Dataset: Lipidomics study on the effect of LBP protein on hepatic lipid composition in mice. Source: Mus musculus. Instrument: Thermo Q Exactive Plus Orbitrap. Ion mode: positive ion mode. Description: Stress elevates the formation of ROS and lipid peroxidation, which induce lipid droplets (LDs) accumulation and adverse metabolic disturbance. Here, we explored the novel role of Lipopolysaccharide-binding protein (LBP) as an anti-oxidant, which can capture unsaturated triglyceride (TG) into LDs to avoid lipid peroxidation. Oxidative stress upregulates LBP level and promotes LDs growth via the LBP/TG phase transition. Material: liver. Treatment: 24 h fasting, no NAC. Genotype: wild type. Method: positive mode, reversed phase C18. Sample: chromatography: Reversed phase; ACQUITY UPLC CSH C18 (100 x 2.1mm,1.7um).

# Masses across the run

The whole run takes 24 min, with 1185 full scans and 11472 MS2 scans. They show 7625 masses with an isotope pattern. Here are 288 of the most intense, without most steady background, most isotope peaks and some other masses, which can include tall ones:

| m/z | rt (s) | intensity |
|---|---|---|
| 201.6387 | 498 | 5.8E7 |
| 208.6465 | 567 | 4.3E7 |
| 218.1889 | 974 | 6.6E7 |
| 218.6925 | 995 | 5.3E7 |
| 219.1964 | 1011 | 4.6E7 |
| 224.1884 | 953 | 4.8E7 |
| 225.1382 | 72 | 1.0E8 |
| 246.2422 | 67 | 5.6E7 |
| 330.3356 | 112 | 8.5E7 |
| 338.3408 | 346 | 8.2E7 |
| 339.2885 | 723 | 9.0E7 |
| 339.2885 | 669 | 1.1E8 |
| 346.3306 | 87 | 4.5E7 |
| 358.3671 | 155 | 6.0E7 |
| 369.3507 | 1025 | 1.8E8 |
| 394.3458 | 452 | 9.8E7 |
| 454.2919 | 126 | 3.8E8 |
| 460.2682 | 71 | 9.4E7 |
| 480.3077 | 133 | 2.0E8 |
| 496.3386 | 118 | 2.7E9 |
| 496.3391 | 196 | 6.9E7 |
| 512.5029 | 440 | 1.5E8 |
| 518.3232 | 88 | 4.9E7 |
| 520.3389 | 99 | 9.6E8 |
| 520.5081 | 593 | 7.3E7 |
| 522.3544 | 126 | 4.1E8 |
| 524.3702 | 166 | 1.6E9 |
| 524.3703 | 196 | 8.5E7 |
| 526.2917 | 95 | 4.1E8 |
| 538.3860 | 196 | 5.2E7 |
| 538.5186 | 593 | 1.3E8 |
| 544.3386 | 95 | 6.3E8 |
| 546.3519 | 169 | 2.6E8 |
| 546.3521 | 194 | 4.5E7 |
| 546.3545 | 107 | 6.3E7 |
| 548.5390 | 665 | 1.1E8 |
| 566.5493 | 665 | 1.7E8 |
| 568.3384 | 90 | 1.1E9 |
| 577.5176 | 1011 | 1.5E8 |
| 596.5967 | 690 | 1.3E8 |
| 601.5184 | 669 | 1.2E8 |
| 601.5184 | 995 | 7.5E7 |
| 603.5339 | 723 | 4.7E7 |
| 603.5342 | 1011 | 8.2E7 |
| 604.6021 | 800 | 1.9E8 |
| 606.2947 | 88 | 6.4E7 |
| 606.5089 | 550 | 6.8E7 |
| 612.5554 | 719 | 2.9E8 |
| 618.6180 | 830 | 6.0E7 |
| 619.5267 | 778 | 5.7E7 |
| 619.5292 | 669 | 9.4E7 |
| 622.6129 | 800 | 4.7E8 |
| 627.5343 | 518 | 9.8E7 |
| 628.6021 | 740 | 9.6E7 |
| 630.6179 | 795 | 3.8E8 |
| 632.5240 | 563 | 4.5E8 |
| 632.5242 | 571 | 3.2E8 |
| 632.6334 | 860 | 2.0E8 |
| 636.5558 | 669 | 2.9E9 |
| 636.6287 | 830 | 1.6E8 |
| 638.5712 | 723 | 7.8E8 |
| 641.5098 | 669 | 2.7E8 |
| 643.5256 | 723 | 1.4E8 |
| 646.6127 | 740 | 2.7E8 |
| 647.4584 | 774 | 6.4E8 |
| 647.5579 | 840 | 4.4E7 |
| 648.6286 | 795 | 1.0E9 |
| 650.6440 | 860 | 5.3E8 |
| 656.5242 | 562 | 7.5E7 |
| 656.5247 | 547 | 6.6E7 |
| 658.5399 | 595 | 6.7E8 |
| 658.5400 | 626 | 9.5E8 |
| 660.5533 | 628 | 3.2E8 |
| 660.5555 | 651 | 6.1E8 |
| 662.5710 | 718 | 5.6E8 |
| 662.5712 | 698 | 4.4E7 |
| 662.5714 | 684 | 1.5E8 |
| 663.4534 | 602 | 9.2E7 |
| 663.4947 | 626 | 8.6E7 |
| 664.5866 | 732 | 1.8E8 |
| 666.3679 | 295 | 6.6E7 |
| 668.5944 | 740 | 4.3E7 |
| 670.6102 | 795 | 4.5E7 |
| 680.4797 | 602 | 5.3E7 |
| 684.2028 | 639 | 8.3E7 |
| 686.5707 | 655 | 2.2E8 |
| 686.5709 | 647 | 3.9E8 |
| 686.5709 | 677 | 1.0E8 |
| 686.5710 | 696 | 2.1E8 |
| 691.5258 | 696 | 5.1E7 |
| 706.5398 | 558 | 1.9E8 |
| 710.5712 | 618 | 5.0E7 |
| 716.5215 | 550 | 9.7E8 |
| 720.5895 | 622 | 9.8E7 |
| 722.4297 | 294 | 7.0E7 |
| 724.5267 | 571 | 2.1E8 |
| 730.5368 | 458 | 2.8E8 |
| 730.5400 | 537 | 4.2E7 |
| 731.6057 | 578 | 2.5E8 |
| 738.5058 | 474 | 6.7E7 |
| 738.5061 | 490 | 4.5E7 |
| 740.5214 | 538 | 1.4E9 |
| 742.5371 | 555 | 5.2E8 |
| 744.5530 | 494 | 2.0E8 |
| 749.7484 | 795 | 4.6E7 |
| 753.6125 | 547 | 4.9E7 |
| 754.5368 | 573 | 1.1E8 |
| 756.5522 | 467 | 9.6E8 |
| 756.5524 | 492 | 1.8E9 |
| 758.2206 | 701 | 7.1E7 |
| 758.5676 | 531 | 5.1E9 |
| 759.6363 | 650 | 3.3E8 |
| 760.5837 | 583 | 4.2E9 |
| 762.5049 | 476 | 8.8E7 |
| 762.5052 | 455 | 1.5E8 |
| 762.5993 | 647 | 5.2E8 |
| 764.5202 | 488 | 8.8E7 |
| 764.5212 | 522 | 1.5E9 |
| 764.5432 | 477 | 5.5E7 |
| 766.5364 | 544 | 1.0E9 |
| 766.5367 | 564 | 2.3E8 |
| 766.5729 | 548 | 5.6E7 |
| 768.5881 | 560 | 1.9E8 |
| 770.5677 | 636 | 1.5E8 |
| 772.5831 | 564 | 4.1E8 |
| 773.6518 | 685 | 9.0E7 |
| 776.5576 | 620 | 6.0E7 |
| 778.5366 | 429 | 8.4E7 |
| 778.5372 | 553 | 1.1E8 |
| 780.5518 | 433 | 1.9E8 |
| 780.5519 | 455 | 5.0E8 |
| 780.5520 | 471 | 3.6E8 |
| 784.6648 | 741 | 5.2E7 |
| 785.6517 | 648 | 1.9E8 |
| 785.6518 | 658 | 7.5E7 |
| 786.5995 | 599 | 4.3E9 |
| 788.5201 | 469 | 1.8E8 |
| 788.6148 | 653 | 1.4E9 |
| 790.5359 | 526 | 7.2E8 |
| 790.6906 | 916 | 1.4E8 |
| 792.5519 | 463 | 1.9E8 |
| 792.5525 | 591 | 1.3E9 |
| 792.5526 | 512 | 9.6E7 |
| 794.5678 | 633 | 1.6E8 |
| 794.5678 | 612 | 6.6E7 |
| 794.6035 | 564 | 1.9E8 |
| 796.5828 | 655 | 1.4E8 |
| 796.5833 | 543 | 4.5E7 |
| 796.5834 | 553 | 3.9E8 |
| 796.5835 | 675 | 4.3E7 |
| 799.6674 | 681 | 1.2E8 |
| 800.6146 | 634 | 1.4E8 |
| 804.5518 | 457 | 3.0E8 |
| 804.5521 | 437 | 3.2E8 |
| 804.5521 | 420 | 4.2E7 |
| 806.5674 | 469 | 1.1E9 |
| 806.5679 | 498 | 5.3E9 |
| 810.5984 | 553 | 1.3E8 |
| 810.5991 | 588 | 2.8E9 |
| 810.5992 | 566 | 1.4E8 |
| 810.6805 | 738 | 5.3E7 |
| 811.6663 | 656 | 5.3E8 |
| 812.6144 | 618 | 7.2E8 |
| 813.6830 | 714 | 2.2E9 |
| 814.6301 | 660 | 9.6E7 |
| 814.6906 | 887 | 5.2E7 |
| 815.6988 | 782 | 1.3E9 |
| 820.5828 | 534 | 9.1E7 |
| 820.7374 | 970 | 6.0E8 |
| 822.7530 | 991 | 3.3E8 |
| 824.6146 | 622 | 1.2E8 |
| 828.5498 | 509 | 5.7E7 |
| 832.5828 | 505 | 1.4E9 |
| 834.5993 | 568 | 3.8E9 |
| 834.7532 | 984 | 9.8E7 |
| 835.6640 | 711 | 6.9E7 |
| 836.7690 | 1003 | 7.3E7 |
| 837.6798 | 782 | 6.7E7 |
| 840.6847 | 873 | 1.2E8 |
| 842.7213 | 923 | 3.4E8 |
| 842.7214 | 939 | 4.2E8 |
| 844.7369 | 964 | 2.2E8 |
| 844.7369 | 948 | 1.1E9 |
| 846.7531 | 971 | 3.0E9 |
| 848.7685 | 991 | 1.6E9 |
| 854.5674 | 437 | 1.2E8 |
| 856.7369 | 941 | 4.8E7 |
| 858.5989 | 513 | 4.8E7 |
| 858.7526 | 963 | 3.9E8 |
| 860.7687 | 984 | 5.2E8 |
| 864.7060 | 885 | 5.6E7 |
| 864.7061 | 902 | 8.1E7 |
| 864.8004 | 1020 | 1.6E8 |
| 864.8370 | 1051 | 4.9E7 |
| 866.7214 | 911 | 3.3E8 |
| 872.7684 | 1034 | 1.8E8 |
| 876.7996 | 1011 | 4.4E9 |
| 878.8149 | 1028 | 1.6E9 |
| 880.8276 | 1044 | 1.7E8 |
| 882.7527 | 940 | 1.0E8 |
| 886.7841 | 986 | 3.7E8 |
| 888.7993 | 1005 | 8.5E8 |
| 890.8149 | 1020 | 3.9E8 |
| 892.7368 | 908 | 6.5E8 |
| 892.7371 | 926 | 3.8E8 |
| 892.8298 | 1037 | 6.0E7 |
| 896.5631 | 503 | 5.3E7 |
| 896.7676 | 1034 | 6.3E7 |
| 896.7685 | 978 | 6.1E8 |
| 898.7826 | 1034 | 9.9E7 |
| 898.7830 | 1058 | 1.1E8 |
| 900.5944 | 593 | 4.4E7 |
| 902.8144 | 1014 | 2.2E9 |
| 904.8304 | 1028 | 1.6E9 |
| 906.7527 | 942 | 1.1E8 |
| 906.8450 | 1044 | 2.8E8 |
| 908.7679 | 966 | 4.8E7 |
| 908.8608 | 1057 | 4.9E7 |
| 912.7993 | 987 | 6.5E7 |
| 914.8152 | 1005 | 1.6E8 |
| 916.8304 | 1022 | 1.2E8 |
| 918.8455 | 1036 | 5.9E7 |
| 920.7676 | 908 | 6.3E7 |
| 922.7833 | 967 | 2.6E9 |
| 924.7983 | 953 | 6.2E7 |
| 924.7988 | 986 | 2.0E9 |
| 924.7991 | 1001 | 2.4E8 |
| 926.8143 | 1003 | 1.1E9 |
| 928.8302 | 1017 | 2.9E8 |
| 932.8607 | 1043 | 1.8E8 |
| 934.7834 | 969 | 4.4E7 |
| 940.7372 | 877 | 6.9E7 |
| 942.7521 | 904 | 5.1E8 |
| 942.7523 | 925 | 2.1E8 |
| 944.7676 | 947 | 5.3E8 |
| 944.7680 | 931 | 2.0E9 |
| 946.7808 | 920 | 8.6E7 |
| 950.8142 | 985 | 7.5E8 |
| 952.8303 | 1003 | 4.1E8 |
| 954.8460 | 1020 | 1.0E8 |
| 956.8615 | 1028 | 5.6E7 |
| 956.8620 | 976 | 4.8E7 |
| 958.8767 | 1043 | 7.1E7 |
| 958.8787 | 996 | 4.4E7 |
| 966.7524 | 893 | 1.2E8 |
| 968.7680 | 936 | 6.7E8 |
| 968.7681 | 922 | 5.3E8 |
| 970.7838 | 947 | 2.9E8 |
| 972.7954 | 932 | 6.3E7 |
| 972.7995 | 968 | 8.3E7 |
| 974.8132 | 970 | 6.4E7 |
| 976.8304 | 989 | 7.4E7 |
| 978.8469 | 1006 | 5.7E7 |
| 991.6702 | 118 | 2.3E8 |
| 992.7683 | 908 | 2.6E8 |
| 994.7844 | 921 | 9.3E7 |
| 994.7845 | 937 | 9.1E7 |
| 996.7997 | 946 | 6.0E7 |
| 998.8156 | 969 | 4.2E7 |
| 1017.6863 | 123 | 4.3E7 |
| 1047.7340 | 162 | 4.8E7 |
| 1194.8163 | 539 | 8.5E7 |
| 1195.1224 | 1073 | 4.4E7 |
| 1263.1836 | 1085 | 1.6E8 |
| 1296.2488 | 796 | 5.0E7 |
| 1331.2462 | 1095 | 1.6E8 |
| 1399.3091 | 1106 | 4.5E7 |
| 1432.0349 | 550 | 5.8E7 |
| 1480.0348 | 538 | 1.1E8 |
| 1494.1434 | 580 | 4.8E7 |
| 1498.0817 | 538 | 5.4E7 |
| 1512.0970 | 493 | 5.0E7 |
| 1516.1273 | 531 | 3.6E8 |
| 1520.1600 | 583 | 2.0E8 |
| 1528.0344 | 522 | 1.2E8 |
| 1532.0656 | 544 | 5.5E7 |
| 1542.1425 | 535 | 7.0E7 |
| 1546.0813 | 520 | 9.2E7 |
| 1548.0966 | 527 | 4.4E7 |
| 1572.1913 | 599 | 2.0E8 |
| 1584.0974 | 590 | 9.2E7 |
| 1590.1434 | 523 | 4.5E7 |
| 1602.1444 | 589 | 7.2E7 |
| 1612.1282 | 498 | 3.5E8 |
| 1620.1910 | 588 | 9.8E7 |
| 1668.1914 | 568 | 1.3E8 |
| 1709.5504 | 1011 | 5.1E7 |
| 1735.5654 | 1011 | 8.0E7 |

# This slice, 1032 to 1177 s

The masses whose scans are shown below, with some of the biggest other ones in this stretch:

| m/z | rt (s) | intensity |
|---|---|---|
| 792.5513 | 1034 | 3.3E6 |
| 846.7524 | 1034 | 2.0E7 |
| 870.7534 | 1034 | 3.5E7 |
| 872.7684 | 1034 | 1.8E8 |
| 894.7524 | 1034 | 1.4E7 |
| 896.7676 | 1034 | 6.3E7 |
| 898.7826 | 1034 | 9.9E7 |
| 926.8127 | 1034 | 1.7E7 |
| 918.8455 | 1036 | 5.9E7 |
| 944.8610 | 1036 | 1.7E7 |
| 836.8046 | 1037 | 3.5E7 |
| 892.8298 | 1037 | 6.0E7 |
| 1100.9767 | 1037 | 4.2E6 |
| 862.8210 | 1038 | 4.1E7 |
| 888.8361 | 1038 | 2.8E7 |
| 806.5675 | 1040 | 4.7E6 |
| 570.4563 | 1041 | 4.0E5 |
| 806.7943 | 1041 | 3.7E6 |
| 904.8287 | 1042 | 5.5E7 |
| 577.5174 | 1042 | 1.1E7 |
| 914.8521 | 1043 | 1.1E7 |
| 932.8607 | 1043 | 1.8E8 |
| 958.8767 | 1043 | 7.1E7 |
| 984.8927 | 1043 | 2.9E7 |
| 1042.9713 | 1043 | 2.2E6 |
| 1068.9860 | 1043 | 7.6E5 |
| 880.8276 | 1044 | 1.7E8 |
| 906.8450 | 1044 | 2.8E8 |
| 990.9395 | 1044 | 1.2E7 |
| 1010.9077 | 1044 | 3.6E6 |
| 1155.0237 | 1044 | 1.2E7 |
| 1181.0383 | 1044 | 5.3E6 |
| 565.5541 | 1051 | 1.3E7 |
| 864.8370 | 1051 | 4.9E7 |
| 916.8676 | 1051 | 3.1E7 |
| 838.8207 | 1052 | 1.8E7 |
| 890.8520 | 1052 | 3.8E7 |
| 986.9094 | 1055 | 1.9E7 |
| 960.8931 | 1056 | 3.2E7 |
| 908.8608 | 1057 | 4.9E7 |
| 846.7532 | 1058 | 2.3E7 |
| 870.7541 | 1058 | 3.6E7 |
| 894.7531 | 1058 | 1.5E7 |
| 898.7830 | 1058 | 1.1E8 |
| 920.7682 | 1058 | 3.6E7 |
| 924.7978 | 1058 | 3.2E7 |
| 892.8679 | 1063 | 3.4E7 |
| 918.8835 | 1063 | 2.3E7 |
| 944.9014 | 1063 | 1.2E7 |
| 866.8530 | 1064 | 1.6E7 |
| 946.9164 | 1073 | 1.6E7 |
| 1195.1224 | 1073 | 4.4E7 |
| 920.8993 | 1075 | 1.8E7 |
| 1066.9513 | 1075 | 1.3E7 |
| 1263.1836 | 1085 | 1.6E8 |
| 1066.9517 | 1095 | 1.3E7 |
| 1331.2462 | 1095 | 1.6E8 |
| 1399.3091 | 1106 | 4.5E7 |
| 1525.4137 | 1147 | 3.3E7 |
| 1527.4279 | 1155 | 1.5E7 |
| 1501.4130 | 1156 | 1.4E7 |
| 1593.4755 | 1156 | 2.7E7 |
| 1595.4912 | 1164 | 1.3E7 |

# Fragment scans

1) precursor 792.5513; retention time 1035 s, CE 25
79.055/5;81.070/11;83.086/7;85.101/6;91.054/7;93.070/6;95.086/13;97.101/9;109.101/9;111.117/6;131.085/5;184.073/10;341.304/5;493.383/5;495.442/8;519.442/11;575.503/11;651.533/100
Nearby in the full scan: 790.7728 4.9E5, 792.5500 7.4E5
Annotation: Composition C45H79NO8P+; not identified further.

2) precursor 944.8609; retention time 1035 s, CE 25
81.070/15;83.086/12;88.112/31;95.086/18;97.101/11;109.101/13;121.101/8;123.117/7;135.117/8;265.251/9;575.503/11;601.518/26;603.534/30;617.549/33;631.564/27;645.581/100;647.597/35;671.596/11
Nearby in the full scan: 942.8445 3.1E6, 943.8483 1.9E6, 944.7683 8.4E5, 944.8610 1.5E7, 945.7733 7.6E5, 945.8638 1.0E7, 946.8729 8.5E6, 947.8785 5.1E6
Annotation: Composition C60H114NO6+; not identified further.
Assigned peaks: m/z 671.596 C44H79O4+ | m/z 647.597 C42H79O4+ | m/z 645.581 C42H77O4+ | m/z 631.564 C41H75O4+ | m/z 617.549 C40H73O4+ | m/z 603.534 C39H71O4+ | m/z 601.518 C39H69O4+ | m/z 575.503 C37H67O4+ | m/z 135.117 C10H15+ | m/z 123.117 C9H15+ | m/z 121.101 C9H13+ | m/z 109.101 C8H13+ | m/z 97.101 C7H13+ | m/z 95.086 C7H11+ | m/z 83.086 C6H11+ | m/z 81.070 C6H9+

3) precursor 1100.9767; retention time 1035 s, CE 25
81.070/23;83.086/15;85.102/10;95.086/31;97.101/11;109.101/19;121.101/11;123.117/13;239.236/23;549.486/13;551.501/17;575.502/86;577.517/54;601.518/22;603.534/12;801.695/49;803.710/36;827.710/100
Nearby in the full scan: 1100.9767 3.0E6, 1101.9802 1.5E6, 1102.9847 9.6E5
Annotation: Low-mass fragments fit 123.117 C9H15+, 121.101 C9H13+, 109.101 C8H13+, 97.101 C7H13+, 95.086 C7H11+, 85.102 C6H13+, 83.086 C6H11+, 81.070 C6H9+. Formula: undetermined. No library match.

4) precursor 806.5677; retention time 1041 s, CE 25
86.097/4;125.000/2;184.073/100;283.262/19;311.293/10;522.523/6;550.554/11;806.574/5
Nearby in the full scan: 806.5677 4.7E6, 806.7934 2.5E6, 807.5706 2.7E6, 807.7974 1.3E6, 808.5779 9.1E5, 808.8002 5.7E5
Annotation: phosphatidylcholine; PC 38:6; C46H80NO8P; [M+H]+.
Assigned peaks: m/z 806.574 C46H81NO8P+ precursor | m/z 550.554 C36H72NO2+ | m/z 184.073 C5H15NO4P+

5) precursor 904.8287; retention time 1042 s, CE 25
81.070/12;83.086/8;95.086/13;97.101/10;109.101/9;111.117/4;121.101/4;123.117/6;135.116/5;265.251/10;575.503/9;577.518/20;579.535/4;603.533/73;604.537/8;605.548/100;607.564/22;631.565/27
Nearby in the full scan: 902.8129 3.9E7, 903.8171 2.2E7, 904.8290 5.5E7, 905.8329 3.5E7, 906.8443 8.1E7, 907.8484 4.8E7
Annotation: Lipid: TG 54:2 (C57H106O6, [M+NH4]+).
Assigned peaks: m/z 631.565 C41H75O4+ | m/z 603.533 C39H71O4+ | m/z 579.535 C37H71O4+ | m/z 577.518 C37H69O4+ | m/z 575.503 C37H67O4+ | m/z 135.116 C10H15+ | m/z 123.117 C9H15+ | m/z 121.101 C9H13+ | m/z 111.117 C8H15+ | m/z 109.101 C8H13+ | m/z 97.101 C7H13+ | m/z 95.086 C7H11+ | m/z 83.086 C6H11+ | m/z 81.070 C6H9+

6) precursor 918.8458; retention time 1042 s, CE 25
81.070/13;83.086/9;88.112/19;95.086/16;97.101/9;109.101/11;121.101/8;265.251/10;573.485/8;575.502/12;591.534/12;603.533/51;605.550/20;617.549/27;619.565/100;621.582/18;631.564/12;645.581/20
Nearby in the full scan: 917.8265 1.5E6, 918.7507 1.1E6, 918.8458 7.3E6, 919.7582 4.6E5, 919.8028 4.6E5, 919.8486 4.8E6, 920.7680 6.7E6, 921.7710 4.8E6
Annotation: Composition C58H112NO6+; not identified further.
Assigned peaks: m/z 645.581 C42H77O4+ | m/z 621.582 C40H77O4+ | m/z 619.565 C40H75O4+ | m/z 617.549 C40H73O4+ | m/z 605.550 C39H73O4+ | m/z 603.533 C39H71O4+ | m/z 591.534 C38H71O4+ | m/z 575.502 C37H67O4+ | m/z 121.101 C9H13+ | m/z 109.101 C8H13+ | m/z 97.101 C7H13+ | m/z 95.086 C7H11+ | m/z 83.086 C6H11+ | m/z 81.070 C6H9+

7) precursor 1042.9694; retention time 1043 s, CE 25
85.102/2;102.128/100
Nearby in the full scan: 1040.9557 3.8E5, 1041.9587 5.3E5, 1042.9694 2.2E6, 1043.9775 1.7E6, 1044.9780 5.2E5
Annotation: Composition C67H128NO6+; not identified further.

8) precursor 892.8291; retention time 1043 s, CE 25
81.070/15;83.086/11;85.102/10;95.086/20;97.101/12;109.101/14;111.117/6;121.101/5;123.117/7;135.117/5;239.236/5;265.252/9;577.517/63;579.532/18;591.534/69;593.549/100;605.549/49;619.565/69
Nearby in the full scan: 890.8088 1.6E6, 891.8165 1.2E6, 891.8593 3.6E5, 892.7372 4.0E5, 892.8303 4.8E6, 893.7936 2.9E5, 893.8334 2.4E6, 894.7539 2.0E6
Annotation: Level 3: TG 53:1 | C56H106O6 | [M+NH4]+.
Assigned peaks: m/z 619.565 C40H75O4+ | m/z 593.549 C38H73O4+ | m/z 591.534 C38H71O4+ | m/z 135.117 C10H15+ | m/z 123.117 C9H15+ | m/z 121.101 C9H13+ | m/z 111.117 C8H15+ | m/z 109.101 C8H13+ | m/z 97.101 C7H13+ | m/z 95.086 C7H11+ | m/z 85.102 C6H13+ | m/z 83.086 C6H11+ | m/z 81.070 C6H9+

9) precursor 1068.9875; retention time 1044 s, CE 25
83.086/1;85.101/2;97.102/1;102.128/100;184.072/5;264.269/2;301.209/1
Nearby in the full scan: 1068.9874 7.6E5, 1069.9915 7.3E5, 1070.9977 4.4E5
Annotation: Tentative composition C69H130NO6+.

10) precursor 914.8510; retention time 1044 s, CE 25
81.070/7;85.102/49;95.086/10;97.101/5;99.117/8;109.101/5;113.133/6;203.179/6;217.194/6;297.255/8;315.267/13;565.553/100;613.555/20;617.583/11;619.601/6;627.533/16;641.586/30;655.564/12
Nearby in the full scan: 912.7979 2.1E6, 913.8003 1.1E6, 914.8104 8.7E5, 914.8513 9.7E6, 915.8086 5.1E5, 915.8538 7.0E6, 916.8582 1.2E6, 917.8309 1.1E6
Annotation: Composition C59H112NO5+; not identified further.

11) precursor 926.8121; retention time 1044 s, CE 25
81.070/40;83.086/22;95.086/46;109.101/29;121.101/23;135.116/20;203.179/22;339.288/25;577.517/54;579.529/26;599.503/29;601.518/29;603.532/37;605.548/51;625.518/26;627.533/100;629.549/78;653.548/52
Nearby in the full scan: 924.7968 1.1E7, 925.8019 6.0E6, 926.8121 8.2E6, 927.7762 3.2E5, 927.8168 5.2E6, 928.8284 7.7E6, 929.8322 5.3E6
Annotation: [M+NH4]+ of TG 56:5, C59H104O6 (rule-based lipid annotation).
Assigned peaks: m/z 625.518 C41H69O4+ | m/z 601.518 C39H69O4+ | m/z 599.503 C39H67O4+ | m/z 203.179 C15H23+ | m/z 135.116 C10H15+ | m/z 121.101 C9H13+ | m/z 109.101 C8H13+ | m/z 95.086 C7H11+ | m/z 83.086 C6H11+ | m/z 81.070 C6H9+

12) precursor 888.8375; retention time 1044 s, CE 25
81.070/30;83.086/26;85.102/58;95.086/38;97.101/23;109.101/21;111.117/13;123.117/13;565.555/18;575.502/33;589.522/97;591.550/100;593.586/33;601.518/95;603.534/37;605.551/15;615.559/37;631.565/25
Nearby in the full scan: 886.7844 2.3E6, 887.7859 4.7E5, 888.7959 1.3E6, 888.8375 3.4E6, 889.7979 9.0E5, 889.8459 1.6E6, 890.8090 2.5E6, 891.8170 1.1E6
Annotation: Tentative composition C57H110NO5+.
Assigned peaks: m/z 631.565 C41H75O4+ | m/z 615.559 C40H73NO3+• | m/z 605.551 C39H73O4+ | m/z 603.534 C39H71O4+ | m/z 593.586 C39H77O3+ | m/z 589.522 C38H69O4+ | m/z 575.502 C37H67O4+ | m/z 565.555 C37H73O3+ | m/z 123.117 C9H15+ | m/z 111.117 C8H15+ | m/z 109.101 C8H13+ | m/z 97.101 C7H13+ | m/z 95.086 C7H11+ | m/z 85.102 C6H13+ | m/z 83.086 C6H11+ | m/z 81.070 C6H9+

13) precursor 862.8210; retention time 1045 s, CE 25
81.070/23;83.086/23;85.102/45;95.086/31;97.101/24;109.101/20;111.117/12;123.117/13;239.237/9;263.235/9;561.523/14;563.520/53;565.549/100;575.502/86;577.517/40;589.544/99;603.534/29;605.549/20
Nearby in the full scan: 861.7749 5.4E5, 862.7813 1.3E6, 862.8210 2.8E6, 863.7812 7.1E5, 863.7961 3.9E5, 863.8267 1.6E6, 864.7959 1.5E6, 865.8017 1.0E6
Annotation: Composition C55H108NO5+; not identified further.

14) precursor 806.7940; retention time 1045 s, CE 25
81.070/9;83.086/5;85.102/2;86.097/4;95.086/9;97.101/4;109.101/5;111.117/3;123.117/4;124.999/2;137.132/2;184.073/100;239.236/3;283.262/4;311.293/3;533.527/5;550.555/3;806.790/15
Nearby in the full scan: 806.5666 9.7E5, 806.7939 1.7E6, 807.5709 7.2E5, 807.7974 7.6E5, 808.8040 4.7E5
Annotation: Low-mass fragments fit 109.101 C8H13+, 95.086 C7H11+, 81.070 C6H9+. Formula: undetermined. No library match.

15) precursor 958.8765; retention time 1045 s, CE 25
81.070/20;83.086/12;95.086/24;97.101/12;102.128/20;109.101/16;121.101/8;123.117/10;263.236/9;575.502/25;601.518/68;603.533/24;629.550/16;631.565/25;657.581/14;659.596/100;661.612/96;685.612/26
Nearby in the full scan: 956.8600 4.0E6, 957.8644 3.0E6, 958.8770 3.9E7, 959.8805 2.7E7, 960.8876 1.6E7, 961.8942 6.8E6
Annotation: Composition C61H116NO6+; not identified further.
Assigned peaks: m/z 685.612 C45H81O4+ | m/z 661.612 C43H81O4+ | m/z 659.596 C43H79O4+ | m/z 657.581 C43H77O4+ | m/z 631.565 C41H75O4+ | m/z 629.550 C41H73O4+ | m/z 603.533 C39H71O4+ | m/z 601.518 C39H69O4+ | m/z 575.502 C37H67O4+ | m/z 263.236 C18H31O+ | m/z 123.117 C9H15+ | m/z 121.101 C9H13+ | m/z 109.101 C8H13+ | m/z 97.101 C7H13+ | m/z 95.086 C7H11+ | m/z 83.086 C6H11+ | m/z 81.070 C6H9+

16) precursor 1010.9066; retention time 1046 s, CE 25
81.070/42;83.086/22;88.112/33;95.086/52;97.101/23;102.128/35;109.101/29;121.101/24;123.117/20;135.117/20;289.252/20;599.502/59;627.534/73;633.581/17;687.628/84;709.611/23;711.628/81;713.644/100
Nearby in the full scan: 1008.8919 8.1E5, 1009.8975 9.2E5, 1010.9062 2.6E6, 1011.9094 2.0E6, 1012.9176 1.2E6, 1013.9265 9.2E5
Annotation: Composition C65H120NO6+; not identified further. Likely class: Glycerolipids.
Assigned peaks: m/z 713.644 C47H85O4+ | m/z 711.628 C47H83O4+ | m/z 709.611 C47H81O4+ | m/z 687.628 C45H83O4+ | m/z 633.581 C41H77O4+ | m/z 627.534 C41H71O4+ | m/z 599.502 C39H67O4+ | m/z 289.252 C20H33O+ | m/z 135.117 C10H15+ | m/z 123.117 C9H15+ | m/z 121.101 C9H13+ | m/z 109.101 C8H13+ | m/z 97.101 C7H13+ | m/z 95.086 C7H11+ | m/z 83.086 C6H11+ | m/z 81.070 C6H9+

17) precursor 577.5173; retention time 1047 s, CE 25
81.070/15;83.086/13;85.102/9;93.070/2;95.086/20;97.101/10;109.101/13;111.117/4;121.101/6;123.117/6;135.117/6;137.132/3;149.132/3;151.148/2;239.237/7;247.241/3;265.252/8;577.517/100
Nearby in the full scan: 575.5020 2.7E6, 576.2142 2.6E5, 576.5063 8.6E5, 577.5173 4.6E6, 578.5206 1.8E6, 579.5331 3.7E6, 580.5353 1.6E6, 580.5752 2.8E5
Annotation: Composition C37H69O4+; not identified further.
Assigned peaks: m/z 577.517 C37H69O4+ precursor | m/z 239.237 C16H31O+ | m/z 151.148 C11H19+ | m/z 149.132 C11H17+ | m/z 137.132 C10H17+ | m/z 135.117 C10H15+ | m/z 123.117 C9H15+ | m/z 121.101 C9H13+ | m/z 111.117 C8H15+ | m/z 109.101 C8H13+ | m/z 97.101 C7H13+ | m/z 95.086 C7H11+ | m/z 93.070 C7H9+ | m/z 85.102 C6H13+ | m/z 83.086 C6H11+ | m/z 81.070 C6H9+

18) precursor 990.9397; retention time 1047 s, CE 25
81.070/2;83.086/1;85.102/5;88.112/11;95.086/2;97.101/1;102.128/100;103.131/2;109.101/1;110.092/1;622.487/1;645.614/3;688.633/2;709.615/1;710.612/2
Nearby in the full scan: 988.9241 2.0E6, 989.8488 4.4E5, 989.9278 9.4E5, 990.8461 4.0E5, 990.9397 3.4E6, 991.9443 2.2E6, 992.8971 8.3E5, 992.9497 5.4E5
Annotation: Tentative composition C63H124NO6+. This spectrum alone may not be enough to confirm it.
Assigned peaks: m/z 85.102 C6H13+

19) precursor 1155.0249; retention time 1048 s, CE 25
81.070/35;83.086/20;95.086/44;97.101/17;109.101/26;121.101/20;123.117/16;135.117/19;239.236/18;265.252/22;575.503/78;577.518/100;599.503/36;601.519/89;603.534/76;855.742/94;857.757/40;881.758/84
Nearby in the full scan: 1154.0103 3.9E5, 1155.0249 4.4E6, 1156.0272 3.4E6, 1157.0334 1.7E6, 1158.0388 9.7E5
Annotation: Composition C73H136NO8+; not identified further.
Assigned peaks: m/z 881.758 C57H101O6+ | m/z 857.757 C55H101O6+ | m/z 855.742 C55H99O6+ | m/z 239.236 C16H31O+ | m/z 135.117 C10H15+ | m/z 123.117 C9H15+ | m/z 121.101 C9H13+ | m/z 109.101 C8H13+ | m/z 97.101 C7H13+ | m/z 95.086 C7H11+ | m/z 83.086 C6H11+ | m/z 81.070 C6H9+

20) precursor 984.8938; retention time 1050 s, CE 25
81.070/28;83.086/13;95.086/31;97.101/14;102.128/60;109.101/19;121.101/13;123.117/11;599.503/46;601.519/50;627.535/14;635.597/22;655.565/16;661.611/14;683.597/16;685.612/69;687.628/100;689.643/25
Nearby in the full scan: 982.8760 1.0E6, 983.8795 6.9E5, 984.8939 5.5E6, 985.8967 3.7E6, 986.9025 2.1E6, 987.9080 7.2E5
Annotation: Composition C63H118NO6+; not identified further.
Assigned peaks: m/z 689.643 C45H85O4+ | m/z 687.628 C45H83O4+ | m/z 685.612 C45H81O4+ | m/z 683.597 C45H79O4+ | m/z 655.565 C43H75O4+ | m/z 635.597 C41H79O4+ | m/z 627.535 C41H71O4+ | m/z 601.519 C39H69O4+ | m/z 599.503 C39H67O4+ | m/z 123.117 C9H15+ | m/z 121.101 C9H13+ | m/z 109.101 C8H13+ | m/z 97.101 C7H13+ | m/z 95.086 C7H11+ | m/z 83.086 C6H11+ | m/z 81.070 C6H9+

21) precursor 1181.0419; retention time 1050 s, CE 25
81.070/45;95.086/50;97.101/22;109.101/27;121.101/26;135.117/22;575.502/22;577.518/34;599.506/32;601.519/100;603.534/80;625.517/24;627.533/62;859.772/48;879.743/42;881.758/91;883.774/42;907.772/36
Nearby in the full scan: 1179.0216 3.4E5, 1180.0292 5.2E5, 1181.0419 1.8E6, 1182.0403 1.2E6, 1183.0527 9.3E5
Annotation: Likely formula C75H134O8 ([M+NH4]+, ion C75H138NO8+).
Ranked candidates for C75H134O8 [M+NH4]+: CCCCCC=CCC=CCCCCCCCC(=O)OC(CCCCCCCCCCC)CCCCCC(=O)OCC(COC(=O)CCCCCCCC=CCCCCCCCC)OC(=O)CCCCCCCC=CCC=CCCCCC (in silico) 14% | not listed 86%
Assigned peaks: m/z 883.774 C57H103O6+ | m/z 881.758 C57H101O6+ | m/z 879.743 C57H99O6+ | m/z 135.117 C10H15+ | m/z 121.101 C9H13+ | m/z 109.101 C8H13+ | m/z 97.101 C7H13+ | m/z 95.086 C7H11+ | m/z 81.070 C6H9+

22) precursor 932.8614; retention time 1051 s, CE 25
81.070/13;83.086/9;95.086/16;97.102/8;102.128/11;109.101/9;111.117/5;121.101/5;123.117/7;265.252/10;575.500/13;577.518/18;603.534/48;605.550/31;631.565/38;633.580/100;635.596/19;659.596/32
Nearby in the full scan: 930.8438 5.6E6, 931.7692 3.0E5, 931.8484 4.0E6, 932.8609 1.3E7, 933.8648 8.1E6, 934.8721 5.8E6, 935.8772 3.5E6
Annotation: Composition C59H114NO6+; not identified further. Likely class: Glycerolipids.
Assigned peaks: m/z 659.596 C43H79O4+ | m/z 635.596 C41H79O4+ | m/z 633.580 C41H77O4+ | m/z 631.565 C41H75O4+ | m/z 605.550 C39H73O4+ | m/z 603.534 C39H71O4+ | m/z 577.518 C37H69O4+ | m/z 265.252 C18H33O+ | m/z 123.117 C9H15+ | m/z 121.101 C9H13+ | m/z 111.117 C8H15+ | m/z 109.101 C8H13+ | m/z 97.102 C7H13+ | m/z 95.086 C7H11+ | m/z 83.086 C6H11+ | m/z 81.070 C6H9+

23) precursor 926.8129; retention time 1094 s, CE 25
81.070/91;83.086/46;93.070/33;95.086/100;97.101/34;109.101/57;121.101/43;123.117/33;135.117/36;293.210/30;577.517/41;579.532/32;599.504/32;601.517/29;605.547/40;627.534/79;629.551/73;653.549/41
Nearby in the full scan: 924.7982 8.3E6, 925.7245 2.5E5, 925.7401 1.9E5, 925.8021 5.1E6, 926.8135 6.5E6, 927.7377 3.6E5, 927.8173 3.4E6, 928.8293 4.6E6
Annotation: Composition C57H109NNaO6+; not identified further. This ion alone may not settle the call.
Assigned peaks: m/z 653.549 C41H74NaO4+ | m/z 627.534 C39H72NaO4+ | m/z 605.547 C37H74NaO4+ | m/z 601.517 C37H70NaO4+ | m/z 599.504 C37H68NaO4+ | m/z 579.532 C35H72NaO4+ | m/z 577.517 C35H70NaO4+ | m/z 135.117 C10H15+ | m/z 123.117 C9H15+ | m/z 121.101 C9H13+ | m/z 109.101 C8H13+ | m/z 97.101 C7H13+ | m/z 95.086 C7H11+ | m/z 93.070 C7H9+ | m/z 83.086 C6H11+ | m/z 81.070 C6H9+

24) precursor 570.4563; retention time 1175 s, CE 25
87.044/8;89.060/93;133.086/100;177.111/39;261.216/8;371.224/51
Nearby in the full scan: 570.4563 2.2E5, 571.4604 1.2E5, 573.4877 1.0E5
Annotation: Likely formula C29H60O9 ([M+NH4]+, ion C29H64NO9+). Likely class: Organooxygen compounds.
Ranked candidates for C29H60O9 [M+NH4]+: CCCCCCCCCCCC(C)OCCOCCOCCOCCOCCOCCOCCOCCO 26% | CCCCCCCCCCCCCOCCOCCOCCOCCOCCOCCOCCOCCO 14% | CCCCCCCCCCC(CC)OCCOCCOCCOCCOCCOCCOCCOCCO (in silico) 4% | CCCCCCC(CCCCCC)OCCOCCOCCOCCOCCOCCOCCOCCO (in silico) 3% | not listed 53%
Assigned peaks: m/z 133.086 C6H13O3+ | m/z 89.060 C4H9O2+ | m/z 87.044 C4H7O2+

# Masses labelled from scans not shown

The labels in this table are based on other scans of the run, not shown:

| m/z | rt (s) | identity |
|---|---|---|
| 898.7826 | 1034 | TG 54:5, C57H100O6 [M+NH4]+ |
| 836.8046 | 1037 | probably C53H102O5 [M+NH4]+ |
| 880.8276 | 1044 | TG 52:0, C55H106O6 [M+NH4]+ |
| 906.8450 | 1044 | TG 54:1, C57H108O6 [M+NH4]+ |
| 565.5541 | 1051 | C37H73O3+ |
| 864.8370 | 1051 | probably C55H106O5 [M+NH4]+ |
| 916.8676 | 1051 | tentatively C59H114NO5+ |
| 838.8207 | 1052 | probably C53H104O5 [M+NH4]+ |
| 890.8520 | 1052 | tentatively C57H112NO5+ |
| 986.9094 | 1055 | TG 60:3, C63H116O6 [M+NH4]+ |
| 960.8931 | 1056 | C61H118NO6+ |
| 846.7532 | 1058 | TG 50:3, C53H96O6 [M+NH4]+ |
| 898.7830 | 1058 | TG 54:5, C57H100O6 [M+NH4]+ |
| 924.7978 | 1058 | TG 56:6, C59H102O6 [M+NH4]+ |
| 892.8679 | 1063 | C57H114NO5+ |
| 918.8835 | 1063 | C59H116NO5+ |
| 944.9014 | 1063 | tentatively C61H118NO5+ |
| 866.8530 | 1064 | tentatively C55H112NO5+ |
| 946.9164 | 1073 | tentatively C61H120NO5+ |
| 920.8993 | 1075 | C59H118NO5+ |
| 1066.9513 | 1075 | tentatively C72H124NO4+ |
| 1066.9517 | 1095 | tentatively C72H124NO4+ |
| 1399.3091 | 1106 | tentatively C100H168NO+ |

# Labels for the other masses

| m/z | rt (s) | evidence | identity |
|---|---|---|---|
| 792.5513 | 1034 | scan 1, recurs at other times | probably C45H79NO8P+ (perhaps background, or a peak's tail) |
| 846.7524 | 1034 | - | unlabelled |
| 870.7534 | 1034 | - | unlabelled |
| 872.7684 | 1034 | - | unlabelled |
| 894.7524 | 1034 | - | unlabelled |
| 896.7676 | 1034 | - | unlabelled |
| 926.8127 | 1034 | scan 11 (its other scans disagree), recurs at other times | TG 56:5, C59H104O6 [M+NH4]+ (perhaps background, or a peak's tail) |
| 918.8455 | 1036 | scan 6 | C58H112NO6+ |
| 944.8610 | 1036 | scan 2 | C60H114NO6+ |
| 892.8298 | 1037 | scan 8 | TG 53:1, C56H106O6 [M+NH4]+ |
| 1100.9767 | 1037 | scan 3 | unlabelled |
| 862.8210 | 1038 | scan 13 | probably C55H108NO5+ |
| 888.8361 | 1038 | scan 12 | tentatively C57H110NO5+ |
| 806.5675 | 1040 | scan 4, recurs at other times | PC 38:6, C46H80NO8P [M+H]+ (perhaps background, or a peak's tail) |
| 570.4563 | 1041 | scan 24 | probably C29H60O9 [M+NH4]+ |
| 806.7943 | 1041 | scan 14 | unlabelled |
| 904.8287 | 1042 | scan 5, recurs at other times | TG 54:2, C57H106O6 [M+NH4]+ (perhaps background, or a peak's tail) |
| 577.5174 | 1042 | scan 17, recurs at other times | C37H69O4+ (perhaps background, or a peak's tail) |
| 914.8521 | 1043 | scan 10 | probably C59H112NO5+ |
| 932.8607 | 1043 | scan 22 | C59H114NO6+ |
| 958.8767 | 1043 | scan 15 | C61H116NO6+ |
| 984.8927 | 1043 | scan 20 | C63H118NO6+ |
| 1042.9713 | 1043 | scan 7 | C67H128NO6+ |
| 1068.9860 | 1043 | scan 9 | tentatively C69H130NO6+ |
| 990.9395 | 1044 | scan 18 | tentatively C63H124NO6+ |
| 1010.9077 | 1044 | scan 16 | C65H120NO6+ |
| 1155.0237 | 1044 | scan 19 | C73H136NO8+ |
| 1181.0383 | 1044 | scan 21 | probably C75H134O8 [M+NH4]+ |
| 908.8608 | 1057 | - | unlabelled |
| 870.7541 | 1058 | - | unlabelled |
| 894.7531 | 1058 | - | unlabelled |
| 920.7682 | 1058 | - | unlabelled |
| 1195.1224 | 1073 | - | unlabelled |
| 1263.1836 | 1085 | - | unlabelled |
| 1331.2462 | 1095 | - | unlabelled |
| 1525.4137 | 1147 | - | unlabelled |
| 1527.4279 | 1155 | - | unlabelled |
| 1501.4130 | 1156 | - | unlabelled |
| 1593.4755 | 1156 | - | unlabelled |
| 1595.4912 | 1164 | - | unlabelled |